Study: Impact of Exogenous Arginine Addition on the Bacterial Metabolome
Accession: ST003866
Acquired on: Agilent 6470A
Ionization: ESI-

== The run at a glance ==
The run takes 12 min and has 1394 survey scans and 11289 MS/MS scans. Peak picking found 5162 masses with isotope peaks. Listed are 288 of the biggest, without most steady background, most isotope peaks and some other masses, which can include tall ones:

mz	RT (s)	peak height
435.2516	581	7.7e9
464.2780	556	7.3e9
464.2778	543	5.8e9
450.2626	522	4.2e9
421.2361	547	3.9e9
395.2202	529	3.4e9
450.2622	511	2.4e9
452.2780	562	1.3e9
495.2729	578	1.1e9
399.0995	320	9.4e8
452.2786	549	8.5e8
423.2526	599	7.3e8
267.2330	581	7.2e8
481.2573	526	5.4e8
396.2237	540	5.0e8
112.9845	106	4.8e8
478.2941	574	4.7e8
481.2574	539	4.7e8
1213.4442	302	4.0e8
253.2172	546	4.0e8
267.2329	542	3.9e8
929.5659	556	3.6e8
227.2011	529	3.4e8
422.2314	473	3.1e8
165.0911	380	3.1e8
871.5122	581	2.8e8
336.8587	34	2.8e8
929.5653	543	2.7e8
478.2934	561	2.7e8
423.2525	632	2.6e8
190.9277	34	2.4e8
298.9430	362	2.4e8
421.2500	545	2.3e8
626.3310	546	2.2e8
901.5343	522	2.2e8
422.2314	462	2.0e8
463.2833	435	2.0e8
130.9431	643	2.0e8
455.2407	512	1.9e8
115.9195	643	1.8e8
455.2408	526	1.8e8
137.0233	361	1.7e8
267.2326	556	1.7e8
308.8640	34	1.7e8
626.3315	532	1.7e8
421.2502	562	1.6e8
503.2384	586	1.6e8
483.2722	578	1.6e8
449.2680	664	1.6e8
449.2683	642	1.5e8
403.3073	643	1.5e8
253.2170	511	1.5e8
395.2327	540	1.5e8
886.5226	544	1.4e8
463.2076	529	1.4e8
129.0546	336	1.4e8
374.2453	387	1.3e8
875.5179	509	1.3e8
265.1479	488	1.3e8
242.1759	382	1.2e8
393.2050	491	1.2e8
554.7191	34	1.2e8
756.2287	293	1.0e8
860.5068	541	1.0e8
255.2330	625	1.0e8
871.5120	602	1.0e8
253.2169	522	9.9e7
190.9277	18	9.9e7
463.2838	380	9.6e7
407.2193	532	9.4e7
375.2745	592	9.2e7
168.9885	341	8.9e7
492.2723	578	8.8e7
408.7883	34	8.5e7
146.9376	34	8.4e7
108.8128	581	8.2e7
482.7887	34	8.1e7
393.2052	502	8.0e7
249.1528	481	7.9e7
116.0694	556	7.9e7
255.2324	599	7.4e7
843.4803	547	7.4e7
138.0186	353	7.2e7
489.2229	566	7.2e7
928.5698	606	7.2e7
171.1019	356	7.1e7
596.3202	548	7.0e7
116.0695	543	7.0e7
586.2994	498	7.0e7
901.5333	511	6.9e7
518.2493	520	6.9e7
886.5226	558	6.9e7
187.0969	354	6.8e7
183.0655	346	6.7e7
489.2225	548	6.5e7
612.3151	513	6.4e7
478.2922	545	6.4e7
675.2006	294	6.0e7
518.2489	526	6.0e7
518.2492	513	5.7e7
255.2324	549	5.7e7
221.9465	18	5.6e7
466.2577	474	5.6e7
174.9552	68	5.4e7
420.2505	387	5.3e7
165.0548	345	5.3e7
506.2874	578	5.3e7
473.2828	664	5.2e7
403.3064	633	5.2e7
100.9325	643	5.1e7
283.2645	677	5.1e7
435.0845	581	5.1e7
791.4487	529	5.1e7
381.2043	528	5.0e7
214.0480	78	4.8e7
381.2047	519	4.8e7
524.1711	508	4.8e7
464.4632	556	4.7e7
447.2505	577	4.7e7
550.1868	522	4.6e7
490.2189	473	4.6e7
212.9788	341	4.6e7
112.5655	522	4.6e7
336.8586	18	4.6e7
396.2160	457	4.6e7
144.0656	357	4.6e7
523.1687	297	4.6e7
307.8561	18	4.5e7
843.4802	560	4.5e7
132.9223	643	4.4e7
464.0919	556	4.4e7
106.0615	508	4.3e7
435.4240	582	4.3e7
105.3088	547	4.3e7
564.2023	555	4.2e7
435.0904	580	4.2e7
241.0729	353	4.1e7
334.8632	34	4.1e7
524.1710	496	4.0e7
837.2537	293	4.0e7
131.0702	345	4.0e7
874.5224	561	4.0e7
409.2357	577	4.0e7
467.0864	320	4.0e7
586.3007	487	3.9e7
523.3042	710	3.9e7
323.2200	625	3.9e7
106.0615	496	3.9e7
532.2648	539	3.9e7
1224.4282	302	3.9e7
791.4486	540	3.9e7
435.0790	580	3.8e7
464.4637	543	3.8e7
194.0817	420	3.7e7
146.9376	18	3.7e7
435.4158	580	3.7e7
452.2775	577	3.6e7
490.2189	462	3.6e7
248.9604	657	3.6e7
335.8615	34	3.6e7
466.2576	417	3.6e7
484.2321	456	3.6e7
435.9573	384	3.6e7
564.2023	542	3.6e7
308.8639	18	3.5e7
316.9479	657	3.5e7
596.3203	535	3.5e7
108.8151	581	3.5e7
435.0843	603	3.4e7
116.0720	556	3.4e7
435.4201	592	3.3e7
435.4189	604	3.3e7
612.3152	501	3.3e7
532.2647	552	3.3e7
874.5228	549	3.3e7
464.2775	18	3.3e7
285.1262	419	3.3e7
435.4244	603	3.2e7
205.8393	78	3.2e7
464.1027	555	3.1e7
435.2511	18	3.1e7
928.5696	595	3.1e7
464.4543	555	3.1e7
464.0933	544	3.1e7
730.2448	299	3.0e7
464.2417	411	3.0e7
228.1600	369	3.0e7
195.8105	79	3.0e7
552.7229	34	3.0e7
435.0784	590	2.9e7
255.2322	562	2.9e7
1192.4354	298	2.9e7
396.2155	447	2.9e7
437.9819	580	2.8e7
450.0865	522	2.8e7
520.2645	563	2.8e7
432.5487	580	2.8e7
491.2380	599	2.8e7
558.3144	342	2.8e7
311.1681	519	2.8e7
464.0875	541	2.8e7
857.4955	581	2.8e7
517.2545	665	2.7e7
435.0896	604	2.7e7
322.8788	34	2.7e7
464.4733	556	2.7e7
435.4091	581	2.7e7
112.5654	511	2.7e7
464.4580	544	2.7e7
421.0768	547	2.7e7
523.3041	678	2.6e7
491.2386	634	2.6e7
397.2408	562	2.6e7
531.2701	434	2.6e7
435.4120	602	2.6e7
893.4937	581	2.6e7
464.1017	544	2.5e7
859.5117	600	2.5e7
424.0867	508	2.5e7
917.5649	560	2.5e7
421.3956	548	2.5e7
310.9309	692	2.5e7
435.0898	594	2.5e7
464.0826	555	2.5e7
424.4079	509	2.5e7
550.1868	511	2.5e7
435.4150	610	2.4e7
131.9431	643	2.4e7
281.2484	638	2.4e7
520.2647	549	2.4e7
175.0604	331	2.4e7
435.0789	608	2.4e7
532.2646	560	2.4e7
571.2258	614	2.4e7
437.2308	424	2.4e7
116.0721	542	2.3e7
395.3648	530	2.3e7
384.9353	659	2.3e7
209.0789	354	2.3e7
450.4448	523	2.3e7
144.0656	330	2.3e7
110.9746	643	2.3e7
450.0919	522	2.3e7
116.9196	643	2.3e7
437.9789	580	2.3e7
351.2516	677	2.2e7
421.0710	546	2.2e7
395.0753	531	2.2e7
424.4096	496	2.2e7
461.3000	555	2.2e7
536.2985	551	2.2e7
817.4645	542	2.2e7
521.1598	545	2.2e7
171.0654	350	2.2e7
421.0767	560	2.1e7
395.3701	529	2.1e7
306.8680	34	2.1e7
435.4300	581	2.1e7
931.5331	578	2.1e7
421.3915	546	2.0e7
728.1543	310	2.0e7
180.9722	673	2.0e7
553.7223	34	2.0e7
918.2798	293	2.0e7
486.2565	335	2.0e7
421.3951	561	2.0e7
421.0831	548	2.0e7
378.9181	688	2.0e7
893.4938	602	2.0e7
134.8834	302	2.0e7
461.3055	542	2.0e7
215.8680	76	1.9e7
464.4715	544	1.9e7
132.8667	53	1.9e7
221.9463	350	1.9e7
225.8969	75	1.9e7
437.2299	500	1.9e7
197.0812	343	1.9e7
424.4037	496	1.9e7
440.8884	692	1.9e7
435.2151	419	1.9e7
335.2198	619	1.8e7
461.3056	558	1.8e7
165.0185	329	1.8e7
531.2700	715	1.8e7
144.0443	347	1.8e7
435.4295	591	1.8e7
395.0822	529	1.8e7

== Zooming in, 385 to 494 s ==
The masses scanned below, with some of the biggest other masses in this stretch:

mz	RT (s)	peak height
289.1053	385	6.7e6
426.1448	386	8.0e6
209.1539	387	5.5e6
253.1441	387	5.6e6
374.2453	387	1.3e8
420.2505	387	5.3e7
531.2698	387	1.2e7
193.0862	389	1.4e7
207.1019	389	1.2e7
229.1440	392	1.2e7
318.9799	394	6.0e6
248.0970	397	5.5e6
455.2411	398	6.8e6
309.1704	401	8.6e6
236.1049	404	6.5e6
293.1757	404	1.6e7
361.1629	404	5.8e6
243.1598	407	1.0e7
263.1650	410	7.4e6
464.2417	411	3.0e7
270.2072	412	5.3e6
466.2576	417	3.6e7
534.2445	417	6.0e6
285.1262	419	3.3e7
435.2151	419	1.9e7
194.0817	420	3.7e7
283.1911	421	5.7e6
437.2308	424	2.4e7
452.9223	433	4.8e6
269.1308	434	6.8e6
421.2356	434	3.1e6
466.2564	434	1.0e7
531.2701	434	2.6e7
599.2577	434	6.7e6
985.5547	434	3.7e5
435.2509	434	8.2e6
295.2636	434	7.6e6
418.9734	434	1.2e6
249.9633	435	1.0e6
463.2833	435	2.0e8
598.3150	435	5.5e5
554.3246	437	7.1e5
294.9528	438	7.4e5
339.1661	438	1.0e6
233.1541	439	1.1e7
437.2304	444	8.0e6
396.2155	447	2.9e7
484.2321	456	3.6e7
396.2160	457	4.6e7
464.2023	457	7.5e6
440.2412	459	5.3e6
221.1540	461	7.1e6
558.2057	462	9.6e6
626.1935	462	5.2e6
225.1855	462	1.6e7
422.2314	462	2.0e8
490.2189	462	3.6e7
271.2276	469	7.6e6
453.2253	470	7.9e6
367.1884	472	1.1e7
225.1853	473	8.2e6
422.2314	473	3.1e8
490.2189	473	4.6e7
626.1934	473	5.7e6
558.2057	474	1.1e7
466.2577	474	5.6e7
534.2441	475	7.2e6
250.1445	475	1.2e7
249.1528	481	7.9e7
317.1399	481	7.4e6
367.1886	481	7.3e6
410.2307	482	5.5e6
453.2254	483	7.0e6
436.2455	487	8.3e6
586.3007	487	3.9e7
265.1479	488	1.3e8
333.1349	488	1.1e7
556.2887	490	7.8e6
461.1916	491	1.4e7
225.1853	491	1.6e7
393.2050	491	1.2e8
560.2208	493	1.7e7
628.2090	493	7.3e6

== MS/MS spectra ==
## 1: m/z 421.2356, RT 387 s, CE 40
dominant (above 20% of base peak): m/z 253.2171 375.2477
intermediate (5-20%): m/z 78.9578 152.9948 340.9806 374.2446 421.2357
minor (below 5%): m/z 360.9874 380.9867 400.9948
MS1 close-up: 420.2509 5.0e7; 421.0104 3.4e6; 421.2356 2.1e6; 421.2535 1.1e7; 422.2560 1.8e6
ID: Ion formula probably C20H38O7P-. Much of the strong signal is not assigned to this ion. The spectrum may be mixed.

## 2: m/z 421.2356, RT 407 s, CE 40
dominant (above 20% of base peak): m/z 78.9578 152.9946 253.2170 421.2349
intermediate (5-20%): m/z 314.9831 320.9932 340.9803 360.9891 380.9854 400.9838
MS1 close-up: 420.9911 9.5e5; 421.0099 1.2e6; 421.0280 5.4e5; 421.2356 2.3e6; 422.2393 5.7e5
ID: Probably LPA 17:1, C20H39O7P, as [M-H]-. Estimated probability 0.78. The spectrum may be mixed.
Peak formulas, by exact mass:
  78.9578 = O3P-
  152.9946 = C3H6O5P-
  253.2170 = C16H29O2-
  421.2349 = C20H38O7P- (precursor)

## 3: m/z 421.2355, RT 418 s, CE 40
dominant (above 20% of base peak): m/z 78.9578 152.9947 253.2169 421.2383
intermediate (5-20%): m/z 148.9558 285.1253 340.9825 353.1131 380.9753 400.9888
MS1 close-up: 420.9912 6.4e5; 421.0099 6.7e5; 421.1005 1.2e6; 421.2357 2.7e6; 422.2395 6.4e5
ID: Probably LPA 17:1, C20H39O7P, as [M-H]-. Estimated probability 0.78. The spectrum may be mixed.
Peak formulas, by exact mass:
  78.9578 = O3P-
  152.9947 = C3H6O5P-
  253.2169 = C16H29O2-
  421.2383 = C20H38O7P- (precursor)

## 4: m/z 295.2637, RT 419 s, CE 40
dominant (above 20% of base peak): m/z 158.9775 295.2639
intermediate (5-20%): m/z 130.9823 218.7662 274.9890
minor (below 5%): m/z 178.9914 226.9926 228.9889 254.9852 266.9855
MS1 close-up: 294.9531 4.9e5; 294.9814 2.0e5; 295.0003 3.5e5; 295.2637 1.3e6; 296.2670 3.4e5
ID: Ion formula probably C19H35O2-. This scan alone may not settle the call. The spectrum may be mixed.

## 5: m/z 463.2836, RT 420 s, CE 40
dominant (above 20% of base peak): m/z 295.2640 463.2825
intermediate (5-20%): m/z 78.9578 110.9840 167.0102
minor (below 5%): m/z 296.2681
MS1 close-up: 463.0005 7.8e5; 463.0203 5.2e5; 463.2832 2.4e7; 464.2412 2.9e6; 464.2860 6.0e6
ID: Likely formula C23H45O7P ([M-H]-, ion C23H44O7P-). Estimated probability 0.94. Class: Glycerophospholipids.
Peak formulas, by exact mass:
  78.9578 = O3P-
  110.9840 = CH4O4P-
  167.0102 = C4H8O5P-
  295.2640 = C19H35O2-
  463.2825 = C23H44O7P- (precursor)

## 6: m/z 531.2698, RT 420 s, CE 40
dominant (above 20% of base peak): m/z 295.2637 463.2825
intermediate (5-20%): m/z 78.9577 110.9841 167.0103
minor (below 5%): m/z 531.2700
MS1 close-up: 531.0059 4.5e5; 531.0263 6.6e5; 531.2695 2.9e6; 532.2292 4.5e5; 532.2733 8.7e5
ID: Appears at about the same time as scan 5, and together they fit one molecule, C23H45O7P, as [M-H]- there and [M-H+HCOONa]- here. That would make the ion C24H45NaO9P-.
Peak formulas, by exact mass:
  78.9577 = O3P-
  295.2637 = C19H35O2-
  463.2825 = C23H44O7P-
  531.2700 = C24H45NaO9P- (precursor)

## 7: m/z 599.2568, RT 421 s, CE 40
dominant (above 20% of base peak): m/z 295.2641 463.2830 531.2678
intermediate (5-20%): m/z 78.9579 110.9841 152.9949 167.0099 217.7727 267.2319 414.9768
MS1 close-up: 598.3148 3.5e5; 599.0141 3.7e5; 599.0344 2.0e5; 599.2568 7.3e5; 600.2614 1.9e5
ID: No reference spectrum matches. Formula candidates: C29H45O9P2- 0.16. The spectrum may be mixed.

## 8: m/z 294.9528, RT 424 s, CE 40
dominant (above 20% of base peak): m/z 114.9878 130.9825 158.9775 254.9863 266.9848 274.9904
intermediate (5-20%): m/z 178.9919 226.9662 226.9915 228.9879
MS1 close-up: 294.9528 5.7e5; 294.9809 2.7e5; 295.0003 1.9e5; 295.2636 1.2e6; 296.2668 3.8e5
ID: Likely inorganic or metal-containing ion. Estimated probability 0.80. The spectrum may be mixed.

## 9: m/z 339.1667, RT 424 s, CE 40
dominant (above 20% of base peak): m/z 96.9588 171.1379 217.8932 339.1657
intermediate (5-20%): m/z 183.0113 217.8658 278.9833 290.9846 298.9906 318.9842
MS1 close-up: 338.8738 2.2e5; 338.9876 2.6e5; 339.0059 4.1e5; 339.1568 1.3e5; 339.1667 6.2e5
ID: Likely formula C15H32O4S2 ([M-H]-, ion C15H31O4S2-). This scan alone may not settle the call. Estimated probability 0.75. The spectrum may be mixed.
Structure candidates for C15H32O4S2 [M-H]-, most likely first:
  CCCCCCCCCCCCSCCCOS(=O)(=O)O (in silico), p=14%
  something else, p=86%
Peak formulas, by exact mass:
  96.9588 = HO4S-
  171.1379 = C10H19O2-
  339.1657 = C15H31O4S2- (precursor)

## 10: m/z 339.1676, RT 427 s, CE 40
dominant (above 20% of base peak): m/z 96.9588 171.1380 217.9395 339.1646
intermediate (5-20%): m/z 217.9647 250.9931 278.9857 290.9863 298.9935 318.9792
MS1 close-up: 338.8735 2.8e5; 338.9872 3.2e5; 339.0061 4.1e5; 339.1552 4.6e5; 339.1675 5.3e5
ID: Likely formula C15H32O4S2 ([M-H]-, ion C15H31O4S2-). This scan alone may not settle the call. Estimated probability 0.75. The spectrum may be mixed.
Structure candidates for C15H32O4S2 [M-H]-, most likely first:
  CCCCCCCCCCCCSCCCOS(=O)(=O)O (in silico), p=14%
  something else, p=86%
Peak formulas, by exact mass:
  96.9588 = HO4S-
  171.1380 = C10H19O2-
  339.1646 = C15H31O4S2- (precursor)

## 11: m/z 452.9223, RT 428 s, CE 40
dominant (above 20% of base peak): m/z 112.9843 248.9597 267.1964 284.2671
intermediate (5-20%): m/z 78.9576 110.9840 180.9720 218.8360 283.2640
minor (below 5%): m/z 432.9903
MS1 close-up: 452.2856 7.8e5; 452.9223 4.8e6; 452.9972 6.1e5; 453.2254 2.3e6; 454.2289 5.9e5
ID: Likely inorganic or metal-containing ion. Estimated probability 0.80. The spectrum may be mixed.

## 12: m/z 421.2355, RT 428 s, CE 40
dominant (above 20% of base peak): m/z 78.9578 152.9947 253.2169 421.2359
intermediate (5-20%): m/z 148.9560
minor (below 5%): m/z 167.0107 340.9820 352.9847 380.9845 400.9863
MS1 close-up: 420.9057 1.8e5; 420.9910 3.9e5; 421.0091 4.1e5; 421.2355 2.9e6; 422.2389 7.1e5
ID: Likely formula C20H39O7P ([M-H]-, ion C20H38O7P-). Estimated probability 0.94. Class: Glycerophospholipids.
Structure candidates for C20H39O7P [M-H]-, most likely first:
  CCCCCCC=CCCCCCCCC(=O)OCC(O)COP(=O)(O)OC (in silico), p=17%
  CCCCCCC=CCCCCCCCC(=O)OC(CO)COP(=O)(O)OC (in silico), p=4%
  something else, p=79%
Peak formulas, by exact mass:
  78.9578 = O3P-
  152.9947 = C3H6O5P-
  253.2169 = C16H29O2-
  421.2359 = C20H38O7P- (precursor)

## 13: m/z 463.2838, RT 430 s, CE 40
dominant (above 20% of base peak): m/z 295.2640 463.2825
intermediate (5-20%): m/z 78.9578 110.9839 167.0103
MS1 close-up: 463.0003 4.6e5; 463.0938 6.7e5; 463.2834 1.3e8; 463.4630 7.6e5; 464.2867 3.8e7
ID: Likely formula C23H45O7P ([M-H]-, ion C23H44O7P-). Estimated probability 0.94.
Peak formulas, by exact mass:
  78.9578 = O3P-
  110.9839 = CH4O4P-
  167.0103 = C4H8O5P-
  295.2640 = C19H35O2-
  463.2825 = C23H44O7P- (precursor)

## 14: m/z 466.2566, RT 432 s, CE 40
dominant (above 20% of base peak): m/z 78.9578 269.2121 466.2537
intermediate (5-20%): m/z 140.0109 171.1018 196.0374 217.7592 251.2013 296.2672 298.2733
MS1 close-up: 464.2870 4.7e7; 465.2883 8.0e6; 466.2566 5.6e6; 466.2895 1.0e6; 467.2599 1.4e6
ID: Composition C21H41NO8P-; not identified further. Estimated probability 0.99. Class: Glycerophospholipids.
Peak formulas, by exact mass:
  78.9578 = O3P-
  140.0109 = C2H7NO4P-
  171.1018 = C9H15O3-
  196.0374 = C5H11NO5P-
  251.2013 = C16H27O2-
  269.2121 = C16H29O3-
  298.2733 = C18H36NO2-
  466.2537 = C21H41NO8P- (precursor)

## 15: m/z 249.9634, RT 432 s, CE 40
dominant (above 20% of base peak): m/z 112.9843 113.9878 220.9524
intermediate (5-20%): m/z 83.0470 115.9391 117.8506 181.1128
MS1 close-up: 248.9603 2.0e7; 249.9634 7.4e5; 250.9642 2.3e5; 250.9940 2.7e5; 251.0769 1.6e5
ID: Likely inorganic or metal-containing ion. Estimated probability 0.80.

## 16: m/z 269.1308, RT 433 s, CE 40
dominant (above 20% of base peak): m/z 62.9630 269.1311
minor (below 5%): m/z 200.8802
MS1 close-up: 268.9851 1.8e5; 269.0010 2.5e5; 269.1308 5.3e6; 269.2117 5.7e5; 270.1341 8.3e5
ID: Composition C14H22O3P-; not identified further. Estimated probability 0.97.
Structure candidates for C14H23O3P [M-H]-, most likely first:
  (2,4-ditert-butylphenyl) dihydrogen phosphite, CC(C)(C)c1ccc(OP(O)O)c(C(C)(C)C)c1, p=9%
  (3,5-ditert-butylphenyl) dihydrogen phosphite, CC(C)(C)c1cc(OP(O)O)cc(C(C)(C)C)c1, p=7%
  (2,6-ditert-butylphenyl) dihydrogen phosphite, CC(C)(C)c1cccc(C(C)(C)C)c1OP(O)O, p=4%
  something else, p=80%

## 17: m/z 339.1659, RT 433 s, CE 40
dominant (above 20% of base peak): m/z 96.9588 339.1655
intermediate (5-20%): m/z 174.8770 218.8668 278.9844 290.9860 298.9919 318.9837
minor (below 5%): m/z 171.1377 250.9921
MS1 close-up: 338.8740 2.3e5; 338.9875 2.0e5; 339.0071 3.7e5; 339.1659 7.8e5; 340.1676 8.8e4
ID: Likely formula C15H32O4S2 ([M-H]-, ion C15H31O4S2-). This scan alone may not settle the call. Estimated probability 0.75. The spectrum may be mixed.
Structure candidates for C15H32O4S2 [M-H]-, most likely first:
  CCCCCCCCCCCCSCCCOS(=O)(=O)O (in silico), p=14%
  something else, p=86%
Peak formulas, by exact mass:
  96.9588 = HO4S-
  171.1377 = C10H19O2-
  339.1655 = C15H31O4S2- (precursor)

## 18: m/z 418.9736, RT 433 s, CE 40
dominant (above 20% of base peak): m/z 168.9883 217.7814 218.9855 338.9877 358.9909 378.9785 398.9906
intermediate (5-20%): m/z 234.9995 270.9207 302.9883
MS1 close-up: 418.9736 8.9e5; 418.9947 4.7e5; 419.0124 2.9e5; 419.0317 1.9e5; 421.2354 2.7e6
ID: Likely inorganic or metal-containing ion. This scan alone may not settle the call. Estimated probability 0.78. The spectrum may be mixed.

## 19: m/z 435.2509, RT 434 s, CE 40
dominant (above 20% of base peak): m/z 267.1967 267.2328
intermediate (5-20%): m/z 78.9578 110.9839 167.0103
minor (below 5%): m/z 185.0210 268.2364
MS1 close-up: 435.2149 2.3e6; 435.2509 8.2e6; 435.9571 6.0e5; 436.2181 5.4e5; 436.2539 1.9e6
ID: Lipid LPA 18:1 (C21H41O7P, [M-H]-); chains and positions are not fixed. Estimated probability 0.92.
Peak formulas, by exact mass:
  78.9578 = O3P-
  110.9839 = CH4O4P-
  167.0103 = C4H8O5P-
  267.1967 = C16H27O3-
  267.2328 = C17H31O2-

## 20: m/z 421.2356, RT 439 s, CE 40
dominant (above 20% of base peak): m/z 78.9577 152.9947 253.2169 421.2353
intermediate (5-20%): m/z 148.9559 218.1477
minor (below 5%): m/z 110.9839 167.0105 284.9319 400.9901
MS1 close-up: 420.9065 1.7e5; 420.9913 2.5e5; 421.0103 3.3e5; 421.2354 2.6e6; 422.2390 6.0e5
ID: Likely formula C20H39O7P ([M-H]-, ion C20H38O7P-). Estimated probability 0.94.
Structure candidates for C20H39O7P [M-H]-, most likely first:
  CCCCCCC=CCCCCCCCC(=O)OCC(O)COP(=O)(O)OC (in silico), p=17%
  CCCCCCC=CCCCCCCCC(=O)OC(CO)COP(=O)(O)OC (in silico), p=4%
  something else, p=79%
Peak formulas, by exact mass:
  78.9577 = O3P-
  110.9839 = CH4O4P-
  152.9947 = C3H6O5P-
  167.0105 = C4H8O5P-
  253.2169 = C16H29O2-
  421.2353 = C20H38O7P- (precursor)

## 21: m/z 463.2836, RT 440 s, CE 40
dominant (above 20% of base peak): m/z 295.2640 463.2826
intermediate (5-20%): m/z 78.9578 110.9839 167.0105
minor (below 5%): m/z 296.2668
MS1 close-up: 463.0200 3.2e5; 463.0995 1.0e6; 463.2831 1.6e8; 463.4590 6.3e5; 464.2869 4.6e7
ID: Likely formula C23H45O7P ([M-H]-, ion C23H44O7P-). Estimated probability 0.94. Class: Glycerophospholipids.
Peak formulas, by exact mass:
  78.9578 = O3P-
  110.9839 = CH4O4P-
  167.0105 = C4H8O5P-
  295.2640 = C19H35O2-
  463.2826 = C23H44O7P- (precursor)

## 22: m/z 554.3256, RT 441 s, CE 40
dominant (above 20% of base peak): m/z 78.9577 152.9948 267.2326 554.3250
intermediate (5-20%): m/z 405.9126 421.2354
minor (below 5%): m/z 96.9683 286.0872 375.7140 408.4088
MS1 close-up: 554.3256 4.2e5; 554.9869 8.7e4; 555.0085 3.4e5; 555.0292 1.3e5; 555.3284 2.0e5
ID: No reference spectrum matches. Formula candidates: C29H49NO7P- 0.71. If right, neutral C29H50NO7P, [M-H]-. Under C29H49NO7P-: peaks explained: 267.2326 C17H31O2-, 152.9948 C3H6O5P-, 96.9683 H2O4P-, 78.9577 O3P-. The spectrum may be mixed.

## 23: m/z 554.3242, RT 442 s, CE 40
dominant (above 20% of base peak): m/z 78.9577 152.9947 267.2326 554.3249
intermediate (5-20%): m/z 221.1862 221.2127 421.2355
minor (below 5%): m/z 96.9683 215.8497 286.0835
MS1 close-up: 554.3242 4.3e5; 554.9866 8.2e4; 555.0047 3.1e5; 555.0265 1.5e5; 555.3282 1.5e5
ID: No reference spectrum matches. Formula candidates: C29H49NO7P- 0.88. If right, neutral C29H50NO7P, [M-H]-. Under C29H49NO7P-: fragments: 286.0835 C12H17NO5P-, 267.2326 C17H31O2-, 152.9947 C3H6O5P-, 78.9577 O3P-. The spectrum may be mixed.

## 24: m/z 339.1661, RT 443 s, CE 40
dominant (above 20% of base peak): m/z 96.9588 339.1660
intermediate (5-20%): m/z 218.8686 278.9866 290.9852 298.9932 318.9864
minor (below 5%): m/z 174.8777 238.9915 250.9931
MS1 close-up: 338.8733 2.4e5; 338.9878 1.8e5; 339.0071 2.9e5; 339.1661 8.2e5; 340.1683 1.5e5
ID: Likely formula C15H32O4S2 ([M-H]-, ion C15H31O4S2-). Estimated probability 0.80. Class: Organic sulfuric acids and derivatives. The spectrum may be mixed.
Structure candidates for C15H32O4S2 [M-H]-, most likely first:
  CCCCCCCCCCCCSCCCOS(=O)(=O)O (in silico), p=19%
  something else, p=81%
Peak formulas, by exact mass:
  96.9588 = HO4S-
  339.1660 = C15H31O4S2- (precursor)

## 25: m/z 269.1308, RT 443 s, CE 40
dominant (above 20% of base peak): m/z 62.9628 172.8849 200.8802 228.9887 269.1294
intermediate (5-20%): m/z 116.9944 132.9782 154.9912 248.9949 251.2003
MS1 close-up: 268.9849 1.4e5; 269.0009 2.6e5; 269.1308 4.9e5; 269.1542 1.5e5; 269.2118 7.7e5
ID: Ion formula probably C14H22O3P-. The spectrum may be mixed.

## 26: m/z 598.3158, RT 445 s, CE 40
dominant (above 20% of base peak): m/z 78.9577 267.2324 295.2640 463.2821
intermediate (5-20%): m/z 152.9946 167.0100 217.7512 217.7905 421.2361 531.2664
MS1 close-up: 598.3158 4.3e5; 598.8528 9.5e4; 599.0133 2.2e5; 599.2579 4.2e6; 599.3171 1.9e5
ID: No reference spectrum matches. Formula candidates: C29H50N3O6P2- 0.16.

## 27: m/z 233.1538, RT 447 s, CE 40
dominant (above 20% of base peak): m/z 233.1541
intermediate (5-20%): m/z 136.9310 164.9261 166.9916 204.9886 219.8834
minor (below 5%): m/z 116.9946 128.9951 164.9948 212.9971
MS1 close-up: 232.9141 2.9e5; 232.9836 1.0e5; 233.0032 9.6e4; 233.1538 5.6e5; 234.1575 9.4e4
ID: Ion formula probably C15H21O2-. Another ion of the same compound would help confirm this.

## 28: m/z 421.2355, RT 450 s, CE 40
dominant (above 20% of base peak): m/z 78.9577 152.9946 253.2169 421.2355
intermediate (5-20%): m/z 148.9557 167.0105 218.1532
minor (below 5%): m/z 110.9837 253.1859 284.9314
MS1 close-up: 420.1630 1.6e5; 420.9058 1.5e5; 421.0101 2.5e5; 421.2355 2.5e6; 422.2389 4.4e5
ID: Likely formula C20H39O7P ([M-H]-, ion C20H38O7P-). Estimated probability 0.94.
Structure candidates for C20H39O7P [M-H]-, most likely first:
  CCCCCCC=CCCCCCCCC(=O)OCC(O)COP(=O)(O)OC (in silico), p=17%
  CCCCCCC=CCCCCCCCC(=O)OC(CO)COP(=O)(O)OC (in silico), p=4%
  something else, p=79%
Peak formulas, by exact mass:
  78.9577 = O3P-
  152.9946 = C3H6O5P-
  167.0105 = C4H8O5P-
  253.2169 = C16H29O2-
  421.2355 = C20H38O7P- (precursor)

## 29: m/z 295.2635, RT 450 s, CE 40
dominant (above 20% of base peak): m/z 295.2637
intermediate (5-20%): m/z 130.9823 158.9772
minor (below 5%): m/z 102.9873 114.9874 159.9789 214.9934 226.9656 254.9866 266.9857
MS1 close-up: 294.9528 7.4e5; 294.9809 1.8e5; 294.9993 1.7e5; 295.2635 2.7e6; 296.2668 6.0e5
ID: Ion formula probably C19H35O2-. This spectrum alone may not be enough to confirm it.

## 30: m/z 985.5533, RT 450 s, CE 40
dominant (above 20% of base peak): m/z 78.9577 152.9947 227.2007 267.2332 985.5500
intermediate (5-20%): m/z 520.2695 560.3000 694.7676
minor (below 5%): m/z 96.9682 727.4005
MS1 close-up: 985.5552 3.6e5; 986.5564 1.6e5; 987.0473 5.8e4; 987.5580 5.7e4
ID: Probably PE 18:1, C23H44NO8P, as [2M-H]-. Another ion of the same compound would help confirm this. Estimated probability 0.85.
Peak formulas, by exact mass:
  78.9577 = O3P-
  96.9682 = H2O4P-
  152.9947 = C3H6O5P-
  227.2007 = C14H27O2-
  267.2332 = C17H31O2-
  985.5500 = C46H87N2O16P2- (precursor)

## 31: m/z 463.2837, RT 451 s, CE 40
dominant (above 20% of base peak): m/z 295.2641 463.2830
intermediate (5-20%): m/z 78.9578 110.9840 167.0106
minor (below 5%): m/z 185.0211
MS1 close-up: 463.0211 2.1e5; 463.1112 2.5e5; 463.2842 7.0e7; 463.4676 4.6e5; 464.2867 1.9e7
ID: Likely formula C23H45O7P ([M-H]-, ion C23H44O7P-). Estimated probability 0.94.
Peak formulas, by exact mass:
  78.9578 = O3P-
  110.9840 = CH4O4P-
  167.0106 = C4H8O5P-
  295.2641 = C19H35O2-
  463.2830 = C23H44O7P- (precursor)

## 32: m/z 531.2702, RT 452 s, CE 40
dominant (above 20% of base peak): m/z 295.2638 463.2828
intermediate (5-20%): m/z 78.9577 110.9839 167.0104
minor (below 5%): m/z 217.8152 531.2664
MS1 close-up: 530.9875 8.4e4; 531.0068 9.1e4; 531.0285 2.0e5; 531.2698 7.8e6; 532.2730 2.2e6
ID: This mass peaks at the same time as that of scan 5, and together they fit one molecule, C23H45O7P, as [M-H]- there and [M-H+HCOONa]- here. That would make the ion C24H45NaO9P-.
Peak formulas, by exact mass:
  78.9577 = O3P-
  295.2638 = C19H35O2-
  463.2828 = C23H44O7P-
  531.2664 = C24H45NaO9P- (precursor)

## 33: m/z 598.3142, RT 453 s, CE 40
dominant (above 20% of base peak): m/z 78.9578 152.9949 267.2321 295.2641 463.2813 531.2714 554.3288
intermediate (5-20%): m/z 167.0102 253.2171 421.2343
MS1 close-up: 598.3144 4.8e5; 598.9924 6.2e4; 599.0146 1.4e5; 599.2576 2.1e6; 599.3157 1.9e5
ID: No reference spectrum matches. Formula candidates: C30H49NO9P- 0.74. If right, neutral C30H50NO9P, [M-H]-. Under C30H49NO9P-: peaks explained: 531.2714 C26H44O9P-, 463.2813 C23H44O7P-, 295.2641 C19H35O2-, 267.2321 C17H31O2-, 253.2171 C16H29O2-, 167.0102 C4H8O5P-, 152.9949 C3H6O5P-, 78.9578 O3P-.

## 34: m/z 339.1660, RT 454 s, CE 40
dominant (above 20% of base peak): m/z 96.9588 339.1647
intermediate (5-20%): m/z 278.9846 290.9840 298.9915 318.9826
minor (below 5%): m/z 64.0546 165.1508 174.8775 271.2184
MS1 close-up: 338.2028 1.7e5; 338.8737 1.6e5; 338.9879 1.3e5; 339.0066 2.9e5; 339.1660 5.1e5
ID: Likely formula C15H32O4S2 ([M-H]-, ion C15H31O4S2-). Estimated probability 0.80. Class: Organic sulfuric acids and derivatives. The spectrum may be mixed.
Structure candidates for C15H32O4S2 [M-H]-, most likely first:
  CCCCCCCCCCCCSCCCOS(=O)(=O)O (in silico), p=19%
  something else, p=81%
Peak formulas, by exact mass:
  96.9588 = HO4S-
  339.1647 = C15H31O4S2- (precursor)

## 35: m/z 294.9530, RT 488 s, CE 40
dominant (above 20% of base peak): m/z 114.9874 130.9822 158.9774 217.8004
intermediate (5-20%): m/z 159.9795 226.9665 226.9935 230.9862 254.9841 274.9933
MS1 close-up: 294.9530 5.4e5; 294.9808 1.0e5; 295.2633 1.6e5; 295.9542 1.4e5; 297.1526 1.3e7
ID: Likely inorganic or metal-containing ion. Estimated probability 0.80.

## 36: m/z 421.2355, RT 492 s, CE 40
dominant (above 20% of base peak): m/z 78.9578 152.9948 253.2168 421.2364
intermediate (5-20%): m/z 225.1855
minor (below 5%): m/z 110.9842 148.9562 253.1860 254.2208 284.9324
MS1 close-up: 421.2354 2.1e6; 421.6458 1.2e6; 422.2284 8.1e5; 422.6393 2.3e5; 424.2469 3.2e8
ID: Likely formula C20H39O7P ([M-H]-, ion C20H38O7P-). Estimated probability 0.95.
Structure candidates for C20H39O7P [M-H]-, most likely first:
  CCCCCCC=CCCCCCCCC(=O)OCC(O)COP(=O)(O)OC (in silico), p=17%
  CCCCCCC=CCCCCCCCC(=O)OC(CO)COP(=O)(O)OC (in silico), p=4%
  something else, p=79%
Peak formulas, by exact mass:
  78.9578 = O3P-
  110.9842 = CH4O4P-
  152.9948 = C3H6O5P-
  225.1855 = C14H25O2-
  253.2168 = C16H29O2-
  421.2364 = C20H38O7P- (precursor)

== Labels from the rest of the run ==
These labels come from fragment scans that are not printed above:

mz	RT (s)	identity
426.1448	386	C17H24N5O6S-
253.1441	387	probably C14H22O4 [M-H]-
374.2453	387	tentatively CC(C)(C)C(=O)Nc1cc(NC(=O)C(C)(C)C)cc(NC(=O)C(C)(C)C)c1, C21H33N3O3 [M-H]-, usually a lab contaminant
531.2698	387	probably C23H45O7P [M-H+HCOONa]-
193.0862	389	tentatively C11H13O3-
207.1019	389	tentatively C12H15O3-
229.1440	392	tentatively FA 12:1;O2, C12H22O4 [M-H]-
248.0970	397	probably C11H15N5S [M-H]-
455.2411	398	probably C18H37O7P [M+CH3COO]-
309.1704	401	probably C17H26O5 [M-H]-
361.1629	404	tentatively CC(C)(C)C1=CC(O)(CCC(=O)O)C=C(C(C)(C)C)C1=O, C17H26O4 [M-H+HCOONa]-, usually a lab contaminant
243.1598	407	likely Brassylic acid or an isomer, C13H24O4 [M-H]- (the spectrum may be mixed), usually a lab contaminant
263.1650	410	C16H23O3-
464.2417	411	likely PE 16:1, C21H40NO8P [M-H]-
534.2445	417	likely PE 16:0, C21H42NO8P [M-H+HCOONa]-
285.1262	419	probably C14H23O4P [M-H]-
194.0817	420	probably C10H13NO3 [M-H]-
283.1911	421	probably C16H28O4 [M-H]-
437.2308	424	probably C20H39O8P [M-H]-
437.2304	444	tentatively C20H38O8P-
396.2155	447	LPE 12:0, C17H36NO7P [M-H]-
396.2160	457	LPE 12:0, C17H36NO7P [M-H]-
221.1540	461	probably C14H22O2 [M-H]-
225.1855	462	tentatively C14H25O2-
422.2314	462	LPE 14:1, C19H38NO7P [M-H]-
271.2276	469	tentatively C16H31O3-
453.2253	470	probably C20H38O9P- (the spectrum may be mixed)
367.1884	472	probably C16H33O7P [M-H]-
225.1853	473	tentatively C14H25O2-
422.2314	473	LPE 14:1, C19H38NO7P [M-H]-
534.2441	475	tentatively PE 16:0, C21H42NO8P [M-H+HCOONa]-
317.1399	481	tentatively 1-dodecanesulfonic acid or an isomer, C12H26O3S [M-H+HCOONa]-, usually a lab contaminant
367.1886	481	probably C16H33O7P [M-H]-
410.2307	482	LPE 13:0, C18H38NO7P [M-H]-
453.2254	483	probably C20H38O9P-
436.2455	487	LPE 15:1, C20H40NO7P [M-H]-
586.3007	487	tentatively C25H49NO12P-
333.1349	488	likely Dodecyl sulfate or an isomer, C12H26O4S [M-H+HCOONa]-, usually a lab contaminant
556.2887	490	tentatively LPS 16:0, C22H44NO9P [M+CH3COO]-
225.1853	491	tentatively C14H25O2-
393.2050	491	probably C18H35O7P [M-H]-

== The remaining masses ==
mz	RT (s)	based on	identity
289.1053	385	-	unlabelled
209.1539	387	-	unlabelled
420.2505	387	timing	probably [M+HCOO]- of the molecule that gives 374.2453 (C21H33N3O3), usually a lab contaminant
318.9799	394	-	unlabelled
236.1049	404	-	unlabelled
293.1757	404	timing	probably [M-H]- of the molecule that gives 361.1629 (tentatively CC(C)(C)C1=CC(O)(CCC(=O)O)C=C(C(C)(C)C)C1=O), usually a lab contaminant
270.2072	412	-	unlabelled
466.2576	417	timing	probably [M-H]- of the molecule that gives 534.2445 (likely PE 16:0)
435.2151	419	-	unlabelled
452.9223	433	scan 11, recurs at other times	probably an inorganic or metal-containing ion (perhaps background, or a peak's tail)
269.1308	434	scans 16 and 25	C14H22O3P-
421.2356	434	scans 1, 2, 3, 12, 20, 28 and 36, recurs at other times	likely LPA 17:1, C20H39O7P [M-H]- (the spectrum may be mixed) (perhaps background, or a peak's tail)
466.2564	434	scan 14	C21H41NO8P-
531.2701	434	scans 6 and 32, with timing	probably [M-H+HCOONa]- of the molecule that gives 463.2833 (C23H45O7P)
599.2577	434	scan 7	unlabelled
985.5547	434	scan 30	likely PE 18:1, C23H44NO8P [2M-H]-
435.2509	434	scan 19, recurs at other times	LPA 18:1, C21H41O7P [M-H]- (perhaps background, or a peak's tail)
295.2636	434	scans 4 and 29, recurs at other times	tentatively C19H35O2- (the spectrum may be mixed) (perhaps background, or a peak's tail)
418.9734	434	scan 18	probably an inorganic or metal-containing ion
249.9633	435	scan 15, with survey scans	probably an isotope peak of 248.9603
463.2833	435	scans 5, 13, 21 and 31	probably C23H45O7P [M-H]-
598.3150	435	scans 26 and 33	unlabelled
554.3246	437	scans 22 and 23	unlabelled
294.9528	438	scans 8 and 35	probably an inorganic or metal-containing ion
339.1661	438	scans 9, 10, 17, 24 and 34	probably C15H32O4S2 [M-H]- (the spectrum may be mixed)
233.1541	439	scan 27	tentatively C15H21O2-
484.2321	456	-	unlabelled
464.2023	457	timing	probably [M-H+HCOONa]- of the molecule that gives 396.2160 (LPE 12:0)
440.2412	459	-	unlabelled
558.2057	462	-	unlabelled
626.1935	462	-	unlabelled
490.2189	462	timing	probably [M-H+HCOONa]- of the molecule that gives 422.2314 (LPE 14:1)
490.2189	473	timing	probably [M-H+HCOONa]- of the molecule that gives 422.2314 (LPE 14:1)
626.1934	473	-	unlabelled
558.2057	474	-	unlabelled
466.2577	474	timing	probably [M-H]- of the molecule that gives 534.2441 (tentatively PE 16:0)
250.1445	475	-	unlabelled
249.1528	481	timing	probably [M-H]- of the molecule that gives 317.1399 (tentatively 1-dodecanesulfonic acid or an isomer), usually a lab contaminant
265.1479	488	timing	probably [M-H]- of the molecule that gives 333.1349 (likely Dodecyl sulfate or an isomer), usually a lab contaminant
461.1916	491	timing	probably [M-H+HCOONa]- of the molecule that gives 393.2050 (C18H35O7P)
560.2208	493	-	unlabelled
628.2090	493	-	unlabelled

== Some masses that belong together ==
- At 387 s, 2 masses probably come from one molecule, tentatively CC(C)(C)C(=O)Nc1cc(NC(=O)C(C)(C)C)cc(NC(=O)C(C)(C)C)c1 (C21H33N3O3), usually a lab contaminant: 374.2453 [M-H]- and 420.2505 [M+HCOO]-.
- At 404 s, 2 masses probably come from one molecule, tentatively CC(C)(C)C1=CC(O)(CCC(=O)O)C=C(C(C)(C)C)C1=O (C17H26O4), usually a lab contaminant: 361.1629 [M-H+HCOONa]- and 293.1757 [M-H]-.
- At 417 s, 2 masses probably come from one molecule, likely PE 16:0 (C21H42NO8P): 534.2445 [M-H+HCOONa]- and 466.2576 [M-H]-.
- At 435 s, 2 masses probably come from one molecule, C23H45O7P: 463.2833 [M-H]- and 531.2701 [M-H+HCOONa]-.
- At 457 s, 2 masses probably come from one molecule, LPE 12:0 (C17H36NO7P): 396.2160 [M-H]- and 464.2023 [M-H+HCOONa]-.
- At 462 s, 2 masses probably come from one molecule, LPE 14:1 (C19H38NO7P): 422.2314 [M-H]- and 490.2189 [M-H+HCOONa]-.
- At 473 s, 2 masses probably come from one molecule, LPE 14:1 (C19H38NO7P): 422.2314 [M-H]- and 490.2189 [M-H+HCOONa]-.
- At 475 s, 2 masses probably come from one molecule, tentatively PE 16:0 (C21H42NO8P): 534.2441 [M-H+HCOONa]- and 466.2577 [M-H]-.
- At 481 s, 2 masses probably come from one molecule, tentatively 1-dodecanesulfonic acid or an isomer (C12H26O3S), usually a lab contaminant: 317.1399 [M-H+HCOONa]- and 249.1528 [M-H]-.
- At 488 s, 2 masses probably come from one molecule, likely Dodecyl sulfate or an isomer (C12H26O4S), usually a lab contaminant: 333.1349 [M-H+HCOONa]- and 265.1479 [M-H]-.
- At 491 s, 2 masses probably come from one molecule, C18H35O7P: 393.2050 [M-H]- and 461.1916 [M-H+HCOONa]-.